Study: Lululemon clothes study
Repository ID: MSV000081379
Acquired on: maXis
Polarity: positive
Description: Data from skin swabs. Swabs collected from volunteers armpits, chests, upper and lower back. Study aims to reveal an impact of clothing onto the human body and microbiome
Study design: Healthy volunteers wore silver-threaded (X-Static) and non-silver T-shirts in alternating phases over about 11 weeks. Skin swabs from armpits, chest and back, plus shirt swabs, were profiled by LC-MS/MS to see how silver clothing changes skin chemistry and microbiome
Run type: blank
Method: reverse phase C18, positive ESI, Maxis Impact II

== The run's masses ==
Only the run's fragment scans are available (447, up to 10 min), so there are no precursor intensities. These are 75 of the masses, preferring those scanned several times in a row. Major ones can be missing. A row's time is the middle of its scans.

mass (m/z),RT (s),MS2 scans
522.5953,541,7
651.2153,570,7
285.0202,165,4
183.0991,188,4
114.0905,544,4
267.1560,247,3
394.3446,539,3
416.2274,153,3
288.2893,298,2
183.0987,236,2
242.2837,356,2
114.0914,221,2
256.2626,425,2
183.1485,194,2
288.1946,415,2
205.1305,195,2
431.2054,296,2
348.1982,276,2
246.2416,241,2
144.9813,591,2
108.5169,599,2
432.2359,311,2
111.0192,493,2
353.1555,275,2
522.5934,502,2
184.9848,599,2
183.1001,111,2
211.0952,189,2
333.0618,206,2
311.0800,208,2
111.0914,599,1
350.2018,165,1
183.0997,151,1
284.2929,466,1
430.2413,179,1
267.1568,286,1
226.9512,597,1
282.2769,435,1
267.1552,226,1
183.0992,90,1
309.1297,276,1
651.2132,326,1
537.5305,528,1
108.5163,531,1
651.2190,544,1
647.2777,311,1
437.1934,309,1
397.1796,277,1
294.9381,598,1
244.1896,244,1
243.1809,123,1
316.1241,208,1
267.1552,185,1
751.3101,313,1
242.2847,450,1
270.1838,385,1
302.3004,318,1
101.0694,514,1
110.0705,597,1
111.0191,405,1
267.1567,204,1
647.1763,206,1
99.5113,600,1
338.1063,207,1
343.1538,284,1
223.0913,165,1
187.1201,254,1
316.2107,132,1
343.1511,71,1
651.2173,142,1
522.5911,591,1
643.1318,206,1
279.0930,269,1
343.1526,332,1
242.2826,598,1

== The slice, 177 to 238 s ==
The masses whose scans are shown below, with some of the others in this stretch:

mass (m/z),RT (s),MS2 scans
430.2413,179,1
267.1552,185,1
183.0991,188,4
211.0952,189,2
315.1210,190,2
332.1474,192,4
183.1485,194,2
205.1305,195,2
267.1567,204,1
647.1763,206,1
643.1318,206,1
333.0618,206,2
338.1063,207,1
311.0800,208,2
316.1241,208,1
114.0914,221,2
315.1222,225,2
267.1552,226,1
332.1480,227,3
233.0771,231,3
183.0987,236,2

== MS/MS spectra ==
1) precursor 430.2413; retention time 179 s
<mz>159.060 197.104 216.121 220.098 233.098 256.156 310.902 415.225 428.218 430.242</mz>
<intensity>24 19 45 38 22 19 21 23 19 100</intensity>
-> [M+H]+ of C21H35NO8, probably COC(=O)CCC(=O)OCCN1C(C)(C)CC(OC(=O)CCC(=O)OC)CC1(C)C. This scan alone may not settle the call. (p = 0.72).
Chance of each structure for C21H35NO8 [M+H]+:
  COC(=O)CCC(=O)OCCN1C(C)(C)CC(OC(=O)CCC(=O)OC)CC1(C)C 72%
  none of these 28%
Assigned peaks:
  216.121: C10H18NO4+
  220.098: C12H14NO3+
  233.098: C17H13O+
  256.156: C13H22NO4+
  430.242: precursor

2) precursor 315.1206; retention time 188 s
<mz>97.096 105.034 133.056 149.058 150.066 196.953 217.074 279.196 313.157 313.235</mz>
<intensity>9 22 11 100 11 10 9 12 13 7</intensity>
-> Ion formula probably C16H20NaO5+. This scan alone may not settle the call. (p = 0.70).
Chance of each structure for C16H20O5 [M+Na]+:
  2-[2-(2-prop-2-ynoxyethoxy)ethoxy]ethyl benzoate, C#CCOCCOCCOCCOC(=O)c1ccccc1 25%
  none of these 75%
Assigned peaks:
  105.034: C7H5O+

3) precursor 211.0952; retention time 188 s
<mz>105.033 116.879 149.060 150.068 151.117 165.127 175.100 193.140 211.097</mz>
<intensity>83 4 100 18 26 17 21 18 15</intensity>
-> [M+H]+ of C11H14O4, probably 2-(2-Hydroxyethoxy)ethyl benzoate, O=C(OCCOCCO)c1ccccc1. (p = 0.73).
Chance of each structure for C11H14O4 [M+H]+:
  2-(2-Hydroxyethoxy)ethyl benzoate, O=C(OCCOCCO)c1ccccc1 73%
  none of these 27%
Assigned peaks:
  105.033: C7H5O+ benzoyl
  149.060: C9H9O2+ (piece *CCOC(=O)c1ccccc1)
  211.097: precursor

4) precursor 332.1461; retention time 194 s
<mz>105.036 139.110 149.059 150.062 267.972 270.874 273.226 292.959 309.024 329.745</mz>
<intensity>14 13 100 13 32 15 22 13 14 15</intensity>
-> Ion formula probably C18H22NO5+. This scan alone may not settle the call. Much of the strong signal is not assigned to this ion.

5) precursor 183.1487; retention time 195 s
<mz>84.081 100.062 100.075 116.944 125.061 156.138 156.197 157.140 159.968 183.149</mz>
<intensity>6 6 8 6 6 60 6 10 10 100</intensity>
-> Likely formula C10H18N2O ([M+H]+, ion C10H19N2O+). This scan alone may not settle the call. (p = 0.89).
Assigned peaks:
  84.081: C5H10N+ (loss of C5H9NO)
  100.075: C5H10NO+ (loss of C5H9N)
  156.138: C9H18NO+ (loss of HCN)
  183.149: precursor

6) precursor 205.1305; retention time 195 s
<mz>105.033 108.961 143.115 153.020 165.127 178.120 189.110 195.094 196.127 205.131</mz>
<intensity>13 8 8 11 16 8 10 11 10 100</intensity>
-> Elutes with scan 5, and together they fit one molecule, C10H18N2O, as [M+H]+ there and [M+Na]+ here. So this ion is probably C10H18N2NaO+.

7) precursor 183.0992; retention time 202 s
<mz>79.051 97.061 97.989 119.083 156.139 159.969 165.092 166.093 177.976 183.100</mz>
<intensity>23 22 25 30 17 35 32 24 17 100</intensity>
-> Ion formula probably C10H15O3+. This scan alone may not settle the call.

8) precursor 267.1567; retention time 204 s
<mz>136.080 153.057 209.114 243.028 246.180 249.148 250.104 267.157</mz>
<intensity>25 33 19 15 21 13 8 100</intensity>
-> Ion formula probably C15H23O4+. This scan alone may not settle the call.

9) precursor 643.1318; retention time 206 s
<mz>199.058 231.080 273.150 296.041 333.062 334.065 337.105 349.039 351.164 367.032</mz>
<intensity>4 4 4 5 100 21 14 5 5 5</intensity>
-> Ion formula probably C24H28N8NaO8S2+. This scan alone may not settle the call. (p = 0.82)

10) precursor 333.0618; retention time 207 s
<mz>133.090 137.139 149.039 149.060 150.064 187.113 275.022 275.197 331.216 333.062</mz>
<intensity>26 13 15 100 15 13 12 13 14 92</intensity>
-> Tentatively Sulfadimethoxine, COc1cc(NS(=O)(=O)c2ccc(N)cc2)nc(OC)n1 (C12H14N4O4S, [M+Na]+). (p = 0.70). Likely class: Benzene and substituted derivatives. Another ion of the same compound would help confirm this.
Assigned peaks:
  149.060: C9H9O2+
  333.062: precursor

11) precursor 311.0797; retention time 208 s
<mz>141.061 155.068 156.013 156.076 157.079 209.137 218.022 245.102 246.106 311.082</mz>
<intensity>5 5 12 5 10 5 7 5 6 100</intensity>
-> Comes out with scan 10, and the two masses fit one molecule, C12H14N4O4S, as [M+Na]+ there and [M+H]+ here. Likely Sulfadimethoxine, COc1cc(NS(=O)(=O)c2ccc(N)cc2)nc(OC)n1 or a close isomer (C12H14N4O4S, [M+H]+). (p = 0.88).
Assigned peaks:
  156.013: C6H6NO2S+
  156.076: C6H10N3O2+
  245.102: C12H13N4O2+ (loss of H2O2S)
  311.082: precursor

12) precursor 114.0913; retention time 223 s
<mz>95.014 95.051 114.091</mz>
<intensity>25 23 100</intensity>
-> Ion formula probably C6H12NO+. This scan alone may not settle the call.

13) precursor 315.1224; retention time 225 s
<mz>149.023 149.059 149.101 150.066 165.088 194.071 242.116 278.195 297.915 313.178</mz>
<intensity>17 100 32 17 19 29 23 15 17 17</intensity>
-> Ion formula probably C18H19O5+. This scan alone may not settle the call.

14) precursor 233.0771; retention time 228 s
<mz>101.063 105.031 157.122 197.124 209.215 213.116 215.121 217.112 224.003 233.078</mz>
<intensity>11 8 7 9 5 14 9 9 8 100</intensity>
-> Ion formula probably C11H14NaO4+. Another ion of the same compound would help confirm this.

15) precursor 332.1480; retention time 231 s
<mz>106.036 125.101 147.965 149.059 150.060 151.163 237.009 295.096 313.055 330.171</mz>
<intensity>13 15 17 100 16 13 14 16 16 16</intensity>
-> The ion is C18H22NO5+. This scan alone may not settle the call. Much of the strong signal is not assigned to this ion.

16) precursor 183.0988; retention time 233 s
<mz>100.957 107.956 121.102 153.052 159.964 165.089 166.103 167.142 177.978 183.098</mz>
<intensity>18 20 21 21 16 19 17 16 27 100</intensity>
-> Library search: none. No confident formula. Losses from the precursor: H2O to 165.089.

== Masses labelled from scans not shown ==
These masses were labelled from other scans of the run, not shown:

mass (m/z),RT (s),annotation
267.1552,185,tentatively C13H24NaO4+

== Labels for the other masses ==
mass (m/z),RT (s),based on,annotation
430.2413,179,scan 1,"likely COC(=O)CCC(=O)OCCN1C(C)(C)CC(OC(=O)CCC(=O)OC)CC1(C)C, C21H35NO8 [M+H]+, usually a lab contaminant"
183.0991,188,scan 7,tentatively C10H15O3+
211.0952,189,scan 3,"likely 2-(2-Hydroxyethoxy)ethyl benzoate, C11H14O4 [M+H]+, usually a lab contaminant"
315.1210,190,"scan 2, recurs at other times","tentatively C16H20NaO5+ (perhaps background, or a peak's tail)"
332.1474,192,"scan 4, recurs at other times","tentatively C18H22NO5+ (the spectrum may be mixed) (perhaps background, or a peak's tail)"
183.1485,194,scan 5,probably C10H18N2O [M+H]+
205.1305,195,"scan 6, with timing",probably [M+Na]+ of the molecule that gives 183.1485 (C10H18N2O)
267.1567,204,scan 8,tentatively C15H23O4+
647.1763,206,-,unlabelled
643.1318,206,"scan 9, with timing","probably [2M+Na]+ of the molecule that gives 311.0800 (likely Sulfadimethoxine or an isomer), often an added standard"
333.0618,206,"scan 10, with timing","probably [M+Na]+ of the molecule that gives 311.0800 (likely Sulfadimethoxine or an isomer), often an added standard"
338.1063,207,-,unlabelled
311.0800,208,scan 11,"likely Sulfadimethoxine or an isomer, C12H14N4O4S [M+H]+, often an added standard"
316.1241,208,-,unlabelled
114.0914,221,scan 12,tentatively C6H12NO+
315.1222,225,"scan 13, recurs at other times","tentatively C18H19O5+ (perhaps background, or a peak's tail)"
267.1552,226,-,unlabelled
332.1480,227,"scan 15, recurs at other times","probably C18H22NO5+ (the spectrum may be mixed) (perhaps background, or a peak's tail)"
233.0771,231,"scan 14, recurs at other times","tentatively C11H14NaO4+ (perhaps background, or a peak's tail)"
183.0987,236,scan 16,unlabelled

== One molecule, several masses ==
- At 194 s, 2 masses probably come from one molecule, C10H18N2O: 183.1485 [M+H]+ and 205.1305 [M+Na]+.
- At 208 s, 3 masses probably come from one molecule, likely Sulfadimethoxine or an isomer (C12H14N4O4S), often an added standard: 311.0800 [M+H]+, 333.0618 [M+Na]+ and 643.1318 [2M+Na]+.